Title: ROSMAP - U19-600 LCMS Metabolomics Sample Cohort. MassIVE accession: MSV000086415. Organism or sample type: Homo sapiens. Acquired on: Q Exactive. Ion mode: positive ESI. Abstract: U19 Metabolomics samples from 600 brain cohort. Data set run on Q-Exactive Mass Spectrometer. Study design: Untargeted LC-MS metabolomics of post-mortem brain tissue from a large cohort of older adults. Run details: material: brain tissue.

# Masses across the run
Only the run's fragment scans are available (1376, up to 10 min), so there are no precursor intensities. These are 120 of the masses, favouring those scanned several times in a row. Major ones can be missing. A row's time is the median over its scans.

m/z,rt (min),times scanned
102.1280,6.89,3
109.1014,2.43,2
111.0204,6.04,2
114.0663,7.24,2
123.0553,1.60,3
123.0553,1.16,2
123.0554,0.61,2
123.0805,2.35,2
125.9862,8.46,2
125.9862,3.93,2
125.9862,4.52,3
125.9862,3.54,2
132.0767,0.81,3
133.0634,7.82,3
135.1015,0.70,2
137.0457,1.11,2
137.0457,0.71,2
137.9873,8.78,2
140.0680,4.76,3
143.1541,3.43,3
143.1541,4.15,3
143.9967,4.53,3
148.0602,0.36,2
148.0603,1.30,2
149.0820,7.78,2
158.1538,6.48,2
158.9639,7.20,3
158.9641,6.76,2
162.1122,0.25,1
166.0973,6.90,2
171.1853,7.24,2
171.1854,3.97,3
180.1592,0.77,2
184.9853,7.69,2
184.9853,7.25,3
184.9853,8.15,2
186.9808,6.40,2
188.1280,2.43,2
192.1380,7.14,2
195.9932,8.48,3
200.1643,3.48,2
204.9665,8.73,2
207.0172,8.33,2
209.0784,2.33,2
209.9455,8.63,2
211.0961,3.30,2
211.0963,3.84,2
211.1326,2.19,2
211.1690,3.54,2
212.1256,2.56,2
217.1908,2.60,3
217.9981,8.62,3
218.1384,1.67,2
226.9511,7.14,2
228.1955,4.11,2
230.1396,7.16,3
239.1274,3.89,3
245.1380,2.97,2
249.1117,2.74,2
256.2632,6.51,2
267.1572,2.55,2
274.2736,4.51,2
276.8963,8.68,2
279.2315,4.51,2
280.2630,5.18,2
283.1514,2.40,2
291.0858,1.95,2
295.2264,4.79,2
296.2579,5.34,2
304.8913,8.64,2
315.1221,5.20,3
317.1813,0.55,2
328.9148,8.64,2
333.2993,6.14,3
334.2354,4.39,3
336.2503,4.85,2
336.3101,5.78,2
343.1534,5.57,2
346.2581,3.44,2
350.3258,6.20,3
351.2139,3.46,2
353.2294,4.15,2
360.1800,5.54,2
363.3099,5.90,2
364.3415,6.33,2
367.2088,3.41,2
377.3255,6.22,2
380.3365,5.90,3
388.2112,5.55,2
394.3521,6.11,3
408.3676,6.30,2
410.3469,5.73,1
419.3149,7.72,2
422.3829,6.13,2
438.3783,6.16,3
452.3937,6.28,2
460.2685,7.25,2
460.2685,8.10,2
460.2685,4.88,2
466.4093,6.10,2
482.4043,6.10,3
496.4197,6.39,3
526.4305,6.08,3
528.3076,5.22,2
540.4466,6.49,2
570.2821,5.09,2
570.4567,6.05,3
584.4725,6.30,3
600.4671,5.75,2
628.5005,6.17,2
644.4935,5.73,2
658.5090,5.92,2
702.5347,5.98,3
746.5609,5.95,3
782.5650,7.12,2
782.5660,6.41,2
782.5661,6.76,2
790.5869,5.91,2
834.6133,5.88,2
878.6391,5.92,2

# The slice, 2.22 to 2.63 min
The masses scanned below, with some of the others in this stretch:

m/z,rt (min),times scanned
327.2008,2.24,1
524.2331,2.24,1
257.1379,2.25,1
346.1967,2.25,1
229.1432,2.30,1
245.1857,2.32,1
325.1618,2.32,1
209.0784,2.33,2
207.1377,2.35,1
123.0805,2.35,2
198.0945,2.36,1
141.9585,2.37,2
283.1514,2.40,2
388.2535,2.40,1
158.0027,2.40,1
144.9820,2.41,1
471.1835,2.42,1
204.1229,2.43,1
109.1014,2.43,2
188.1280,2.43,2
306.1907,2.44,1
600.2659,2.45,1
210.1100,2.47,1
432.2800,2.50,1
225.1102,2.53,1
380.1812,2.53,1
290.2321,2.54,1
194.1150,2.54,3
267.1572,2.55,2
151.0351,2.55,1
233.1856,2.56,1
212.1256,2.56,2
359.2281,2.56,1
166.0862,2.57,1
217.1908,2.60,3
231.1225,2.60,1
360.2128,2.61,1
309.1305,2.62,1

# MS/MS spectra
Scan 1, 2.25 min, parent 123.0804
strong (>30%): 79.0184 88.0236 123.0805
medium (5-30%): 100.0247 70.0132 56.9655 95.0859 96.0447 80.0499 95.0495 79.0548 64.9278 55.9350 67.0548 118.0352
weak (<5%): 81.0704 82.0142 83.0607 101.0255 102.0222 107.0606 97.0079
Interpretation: Ion C8H11O+, likely [M+H]+ of C8H10O; structure open.

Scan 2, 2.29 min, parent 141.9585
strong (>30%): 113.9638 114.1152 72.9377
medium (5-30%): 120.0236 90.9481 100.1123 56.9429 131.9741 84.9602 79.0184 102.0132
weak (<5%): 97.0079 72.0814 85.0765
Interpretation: Likely inorganic or metal-containing ion. Estimated probability 0.80.

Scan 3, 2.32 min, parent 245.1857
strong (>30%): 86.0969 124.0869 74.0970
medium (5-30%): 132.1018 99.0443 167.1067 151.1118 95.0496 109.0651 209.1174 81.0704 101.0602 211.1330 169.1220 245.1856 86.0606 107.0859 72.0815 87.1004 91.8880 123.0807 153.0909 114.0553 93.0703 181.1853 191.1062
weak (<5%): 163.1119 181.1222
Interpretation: Tentative composition C12H25N2O3+. Estimated probability 0.54.
Annotated peaks:
72.0815 = C4H10N+
74.0970 = C4H12N+
81.0704 = C6H9+
86.0606 = C4H8NO+
86.0969 = C5H12N+
93.0703 = C7H9+
95.0496 = C6H7O+
99.0443 = C5H7O2+
101.0602 = C5H9O2+
107.0859 = C8H11+
109.0651 = C7H9O+
114.0553 = C5H8NO2+
123.0807 = C8H11O+
132.1018 = C6H14NO2+
151.1118 = C10H15O+
153.0909 = C9H13O2+
163.1119 = C11H15O+
167.1067 = C10H15O2+
169.1220 = C10H17O2+
181.1222 = C11H17O2+
245.1856 = C12H25N2O3+ (precursor)

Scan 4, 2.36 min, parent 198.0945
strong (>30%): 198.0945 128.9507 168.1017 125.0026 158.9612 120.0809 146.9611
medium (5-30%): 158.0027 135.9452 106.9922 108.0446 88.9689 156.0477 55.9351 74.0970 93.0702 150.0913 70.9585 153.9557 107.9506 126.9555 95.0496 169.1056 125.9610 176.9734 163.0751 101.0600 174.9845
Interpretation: Mass differences fit C3H6 to 156.0477, CH4S to 150.0913. Small ions: 150.0913 C9H12NO+, 120.0809 C8H10N+, 108.0446 C6H6NO+, 95.0496 C6H7O+, 93.0702 C7H9+, 74.0970 C4H12N+.

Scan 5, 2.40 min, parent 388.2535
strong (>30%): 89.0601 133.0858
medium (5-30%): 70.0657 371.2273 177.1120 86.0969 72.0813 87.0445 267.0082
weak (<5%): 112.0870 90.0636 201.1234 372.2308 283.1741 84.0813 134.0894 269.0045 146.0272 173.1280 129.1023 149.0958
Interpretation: [M+NH4]+ of C16H34O9, probably Octaethylene glycol, OCCOCCOCCOCCOCCOCCOCCOCCO. Estimated probability 0.88. Likely class: Organooxygen compounds.
Annotated peaks:
87.0445 = C4H7O2+
89.0601 = C4H9O2+
133.0858 = C6H13O3+
177.1120 = C8H17O4+
371.2273 = C16H35O9+
Candidates for C16H34O9 [M+NH4]+, with the chance of each:
0.88 Octaethylene glycol, OCCOCCOCCOCCOCCOCCOCCOCCO
0.12 none of these

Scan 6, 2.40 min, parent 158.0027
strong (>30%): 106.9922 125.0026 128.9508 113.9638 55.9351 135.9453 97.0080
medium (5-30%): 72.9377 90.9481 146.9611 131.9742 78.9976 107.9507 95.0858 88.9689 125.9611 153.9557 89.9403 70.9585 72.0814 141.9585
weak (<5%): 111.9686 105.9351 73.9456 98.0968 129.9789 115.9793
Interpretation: Probably not a sample metabolite as such: iron adduct ion, FeC5H10O2+. A better scan would help confirm this. Estimated probability 0.95.

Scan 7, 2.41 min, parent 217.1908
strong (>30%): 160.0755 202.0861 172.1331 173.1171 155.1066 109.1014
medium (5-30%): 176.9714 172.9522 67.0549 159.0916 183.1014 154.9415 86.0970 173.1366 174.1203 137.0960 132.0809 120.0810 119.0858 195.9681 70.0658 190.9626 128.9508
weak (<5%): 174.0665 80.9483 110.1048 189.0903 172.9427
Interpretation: Tentative composition C11H25N2O2+. Another ion of the same compound would help confirm this. Some main peaks are unassigned, so the spectrum may be mixed.

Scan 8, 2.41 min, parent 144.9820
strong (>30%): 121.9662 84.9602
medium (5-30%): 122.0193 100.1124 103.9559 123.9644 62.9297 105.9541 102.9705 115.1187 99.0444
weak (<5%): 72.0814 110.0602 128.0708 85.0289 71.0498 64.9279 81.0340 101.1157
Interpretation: Likely inorganic or metal-containing ion. Estimated probability 0.80.

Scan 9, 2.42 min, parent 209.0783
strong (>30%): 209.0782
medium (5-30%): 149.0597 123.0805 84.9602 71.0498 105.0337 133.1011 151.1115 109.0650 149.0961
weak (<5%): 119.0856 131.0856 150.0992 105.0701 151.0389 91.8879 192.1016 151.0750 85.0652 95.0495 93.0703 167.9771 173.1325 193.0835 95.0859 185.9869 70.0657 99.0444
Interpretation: Small ions: 123.0805 C8H11O+, 109.0650 C7H9O+, 99.0444 C5H7O2+, 95.0859 C7H11+, 95.0495 C6H7O+, 93.0703 C7H9+, 85.0652 C5H9O+.

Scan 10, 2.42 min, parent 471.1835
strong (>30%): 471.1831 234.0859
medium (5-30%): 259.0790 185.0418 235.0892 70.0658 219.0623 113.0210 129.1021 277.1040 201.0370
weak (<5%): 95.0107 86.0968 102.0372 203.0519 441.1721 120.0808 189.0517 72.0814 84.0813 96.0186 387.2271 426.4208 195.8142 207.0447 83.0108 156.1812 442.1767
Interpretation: Small ions: 129.1021 C6H13N2O+, 120.0808 C8H10N+, 86.0968 C5H12N+, 84.0813 C5H10N+.

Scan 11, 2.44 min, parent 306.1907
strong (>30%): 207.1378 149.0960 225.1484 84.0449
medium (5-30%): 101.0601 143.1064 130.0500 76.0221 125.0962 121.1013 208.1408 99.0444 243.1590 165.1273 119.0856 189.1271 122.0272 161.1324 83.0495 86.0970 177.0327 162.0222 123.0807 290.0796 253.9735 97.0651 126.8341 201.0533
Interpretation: Ion formula C14H28NO6+; adduct and structure open. Estimated probability 0.97.
Annotated peaks:
83.0495 = C5H7O+
97.0651 = C6H9O+
99.0444 = C5H7O2+
101.0601 = C5H9O2+
119.0856 = C9H11+
121.1013 = C9H13+
123.0807 = C8H11O+
125.0962 = C8H13O+
143.1064 = C8H15O2+
149.0960 = C10H13O+
161.1324 = C12H17+
165.1273 = C11H17O+
189.1271 = C13H17O+
207.1378 = C13H19O2+
225.1484 = C13H21O3+
243.1590 = C13H23O4+

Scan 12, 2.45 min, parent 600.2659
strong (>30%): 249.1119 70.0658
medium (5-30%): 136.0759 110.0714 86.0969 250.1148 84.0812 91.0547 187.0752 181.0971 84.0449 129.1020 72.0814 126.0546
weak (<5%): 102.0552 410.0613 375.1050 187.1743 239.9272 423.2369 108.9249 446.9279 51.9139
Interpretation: Ion formula C28H42NO13+; adduct and structure open. Estimated probability 0.99. Likely class: Lignan glycosides.
Annotated peaks:
91.0547 = C7H7+
187.0752 = C12H11O2+
249.1119 = C14H17O4+

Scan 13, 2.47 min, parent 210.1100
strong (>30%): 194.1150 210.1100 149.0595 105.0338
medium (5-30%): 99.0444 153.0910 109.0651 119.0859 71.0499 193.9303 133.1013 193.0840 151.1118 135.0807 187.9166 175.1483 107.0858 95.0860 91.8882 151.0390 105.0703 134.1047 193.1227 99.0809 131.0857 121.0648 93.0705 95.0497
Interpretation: Ion formula C9H17NNaO3+; adduct and structure open. Another ion of the same compound would help confirm this.

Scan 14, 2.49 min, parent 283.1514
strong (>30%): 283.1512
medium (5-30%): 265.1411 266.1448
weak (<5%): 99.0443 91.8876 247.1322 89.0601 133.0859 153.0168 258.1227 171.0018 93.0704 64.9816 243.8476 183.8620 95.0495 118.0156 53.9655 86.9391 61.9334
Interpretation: Ion C13H24NaO5+, likely [M+Na]+ of C13H24O5; structure open. A better scan would help confirm this. Estimated probability 0.78.
Annotated peaks:
89.0601 = C4H9O2+
93.0704 = C7H9+
95.0495 = C6H7O+
99.0443 = C5H7O2+
133.0859 = C6H13O3+
153.0168 = C5H6NaO4+
265.1411 = C13H22NaO4+
283.1512 = C13H24NaO5+ (precursor)

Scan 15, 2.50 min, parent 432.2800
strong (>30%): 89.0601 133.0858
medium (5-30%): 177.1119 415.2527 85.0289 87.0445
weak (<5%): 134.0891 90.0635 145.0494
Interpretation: [M+NH4]+ of C18H38O10, probably Nonaethylene glycol, OCCOCCOCCOCCOCCOCCOCCOCCOCCO. Estimated probability 0.86. Likely class: Organooxygen compounds.
Annotated peaks:
85.0289 = C4H5O2+
87.0445 = C4H7O2+
89.0601 = C4H9O2+
133.0858 = C6H13O3+
145.0494 = C6H9O4+
177.1119 = C8H17O4+
Candidates for C18H38O10 [M+NH4]+, with the chance of each:
0.86 Nonaethylene glycol, OCCOCCOCCOCCOCCOCCOCCOCCOCCO
0.14 none of these

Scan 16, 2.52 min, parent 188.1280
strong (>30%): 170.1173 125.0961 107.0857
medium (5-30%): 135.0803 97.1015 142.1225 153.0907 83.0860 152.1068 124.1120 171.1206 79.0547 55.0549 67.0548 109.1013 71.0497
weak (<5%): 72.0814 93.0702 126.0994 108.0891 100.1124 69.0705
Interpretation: [M+H]+ of C9H17NO3; best candidate, uncertain: 9-amino-9-oxononanoic acid, NC(=O)CCCCCCCC(=O)O. Estimated probability 0.51.
Annotated peaks:
55.0549 = C4H7+
67.0548 = C5H7+
71.0497 = C4H7O+
72.0814 = C4H10N+
79.0547 = C6H7+
83.0860 = C6H11+
93.0702 = C7H9+
97.1015 = C7H13+
107.0857 = C8H11+
109.1013 = C8H13+
124.1120 = C8H14N+
125.0961 = C8H13O+
135.0803 = C9H11O+
142.1225 = C8H16NO+
152.1068 = C9H14NO+
153.0907 = C9H13O2+
170.1173 = C9H16NO2+
Candidates for C9H17NO3 [M+H]+, with the chance of each:
0.51 9-amino-9-oxononanoic acid, NC(=O)CCCCCCCC(=O)O
0.07 8-amino-7-oxononanoic acid, CC(N)C(=O)CCCCCC(=O)O
0.05 8-amino-2-methyl-8-oxooctanoic acid, CC(CCCCCC(N)=O)C(=O)O
0.37 none of these

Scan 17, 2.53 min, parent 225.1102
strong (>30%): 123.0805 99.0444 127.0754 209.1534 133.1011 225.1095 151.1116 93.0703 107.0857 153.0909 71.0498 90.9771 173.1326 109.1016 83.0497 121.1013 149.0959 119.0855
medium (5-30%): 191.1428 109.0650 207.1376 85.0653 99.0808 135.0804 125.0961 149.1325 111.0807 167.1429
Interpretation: Tentative composition C10H18NaO4+. The call may need more than this one scan. Estimated probability 0.53.
Annotated peaks:
71.0498 = C4H7O+
83.0497 = C5H7O+
85.0653 = C5H9O+
93.0703 = C7H9+
99.0444 = C5H7O2+
99.0808 = C6H11O+
107.0857 = C8H11+
109.0650 = C7H9O+
109.1016 = C8H13+
111.0807 = C7H11O+
119.0855 = C9H11+
121.1013 = C9H13+
123.0805 = C8H11O+
125.0961 = C8H13O+
127.0754 = C7H11O2+
133.1011 = C10H13+
135.0804 = C9H11O+
149.0959 = C10H13O+
151.1116 = C10H15O+
153.0909 = C9H13O2+
225.1095 = C10H18NaO4+ (precursor)

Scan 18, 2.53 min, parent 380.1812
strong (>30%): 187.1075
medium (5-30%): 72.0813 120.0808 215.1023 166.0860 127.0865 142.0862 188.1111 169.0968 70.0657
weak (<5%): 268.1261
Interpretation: [M+H]+ of C18H25N3O6; a weak lead is Asp-Val-Phe, CC(C)C(NC(=O)C(N)CC(=O)O)C(=O)NC(Cc1ccccc1)C(=O)O or something close to it. Estimated probability 0.68. Likely class: Polypeptides.
Annotated peaks:
70.0657 = C4H8N+
72.0813 = C4H10N+
120.0808 = C8H10N+
127.0865 = C6H11N2O+
142.0862 = C7H12NO2+
166.0860 = C9H12NO2+
169.0968 = C8H13N2O2+
187.1075 = C8H15N2O3+
215.1023 = C9H15N2O4+

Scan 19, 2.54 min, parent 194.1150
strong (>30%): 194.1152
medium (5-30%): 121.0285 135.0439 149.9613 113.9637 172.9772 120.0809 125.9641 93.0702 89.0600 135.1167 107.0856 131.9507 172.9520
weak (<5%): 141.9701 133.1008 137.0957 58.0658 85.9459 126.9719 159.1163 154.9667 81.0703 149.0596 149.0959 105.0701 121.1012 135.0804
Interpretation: Small ions: 120.0809 C8H10N+, 89.0600 C4H9O2+, 81.0703 C6H9+.

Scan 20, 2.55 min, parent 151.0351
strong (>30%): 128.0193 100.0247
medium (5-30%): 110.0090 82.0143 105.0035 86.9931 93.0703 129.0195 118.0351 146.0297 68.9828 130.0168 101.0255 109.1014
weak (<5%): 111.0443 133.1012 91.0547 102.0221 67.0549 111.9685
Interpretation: Probably not a sample metabolite as such: magnesium adduct ion, MgC5H7N2O2+. Estimated probability 0.79.

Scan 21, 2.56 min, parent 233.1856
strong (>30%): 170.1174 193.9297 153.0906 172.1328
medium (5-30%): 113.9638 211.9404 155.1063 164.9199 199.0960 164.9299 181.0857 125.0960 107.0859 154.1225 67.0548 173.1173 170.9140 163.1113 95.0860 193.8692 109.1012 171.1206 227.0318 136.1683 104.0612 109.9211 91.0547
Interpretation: Tentative composition C11H25N2O3+. Another ion of the same compound would help confirm this. Some main peaks are unassigned, so the spectrum may be mixed.

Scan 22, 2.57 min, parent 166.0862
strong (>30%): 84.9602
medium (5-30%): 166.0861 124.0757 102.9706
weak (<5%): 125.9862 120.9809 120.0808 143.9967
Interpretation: Ion formula C9H12NO2+; adduct and structure open. Some main peaks are unassigned, so the spectrum may be mixed.

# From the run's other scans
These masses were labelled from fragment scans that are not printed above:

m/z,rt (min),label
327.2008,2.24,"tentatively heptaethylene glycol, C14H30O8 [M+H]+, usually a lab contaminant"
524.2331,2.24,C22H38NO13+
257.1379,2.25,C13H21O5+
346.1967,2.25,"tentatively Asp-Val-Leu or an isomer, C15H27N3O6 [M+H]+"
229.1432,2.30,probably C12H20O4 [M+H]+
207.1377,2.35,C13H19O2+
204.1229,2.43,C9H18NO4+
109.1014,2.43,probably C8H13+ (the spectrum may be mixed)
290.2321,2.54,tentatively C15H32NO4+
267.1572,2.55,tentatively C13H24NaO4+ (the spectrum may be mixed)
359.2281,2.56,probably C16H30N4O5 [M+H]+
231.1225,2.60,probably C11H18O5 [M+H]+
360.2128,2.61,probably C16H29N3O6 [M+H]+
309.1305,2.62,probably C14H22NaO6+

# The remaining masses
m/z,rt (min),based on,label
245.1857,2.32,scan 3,tentatively C12H25N2O3+
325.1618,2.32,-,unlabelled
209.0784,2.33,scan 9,unlabelled
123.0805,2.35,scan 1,probably C8H10O [M+H]+
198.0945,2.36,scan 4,unlabelled
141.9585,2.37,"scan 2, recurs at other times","probably an inorganic or metal-containing ion (perhaps background, or a peak's tail)"
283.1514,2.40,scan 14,probably C13H24O5 [M+Na]+
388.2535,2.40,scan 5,"likely Octaethylene glycol, C16H34O9 [M+NH4]+, usually a lab contaminant"
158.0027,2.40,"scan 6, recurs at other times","probably an iron adduct ion (perhaps background, or a peak's tail)"
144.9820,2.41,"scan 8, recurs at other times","probably an inorganic or metal-containing ion (perhaps background, or a peak's tail)"
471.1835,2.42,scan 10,unlabelled
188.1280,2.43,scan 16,"tentatively 9-amino-9-oxononanoic acid, C9H17NO3 [M+H]+"
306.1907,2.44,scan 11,C14H28NO6+
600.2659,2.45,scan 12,C28H42NO13+
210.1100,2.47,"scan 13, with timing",probably [M+Na]+ of the molecule that gives 188.1280 (tentatively 9-amino-9-oxononanoic acid)
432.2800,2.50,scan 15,"likely Nonaethylene glycol, C18H38O10 [M+NH4]+, usually a lab contaminant"
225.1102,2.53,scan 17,tentatively C10H18NaO4+
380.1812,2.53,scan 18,"tentatively Asp-Val-Phe or an isomer, C18H25N3O6 [M+H]+"
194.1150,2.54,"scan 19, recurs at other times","unlabelled (perhaps background, or a peak's tail)"
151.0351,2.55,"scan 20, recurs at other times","probably a magnesium adduct ion (perhaps background, or a peak's tail)"
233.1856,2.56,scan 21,tentatively C11H25N2O3+ (the spectrum may be mixed)
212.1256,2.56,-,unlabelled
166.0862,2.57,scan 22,probably C9H12NO2+ (the spectrum may be mixed)
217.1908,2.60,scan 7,tentatively C11H25N2O2+ (the spectrum may be mixed)

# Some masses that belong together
- At 2.43 min, 2 masses probably come from one molecule, tentatively 9-amino-9-oxononanoic acid (C9H17NO3): 188.1280 [M+H]+ and 210.1100 [M+Na]+.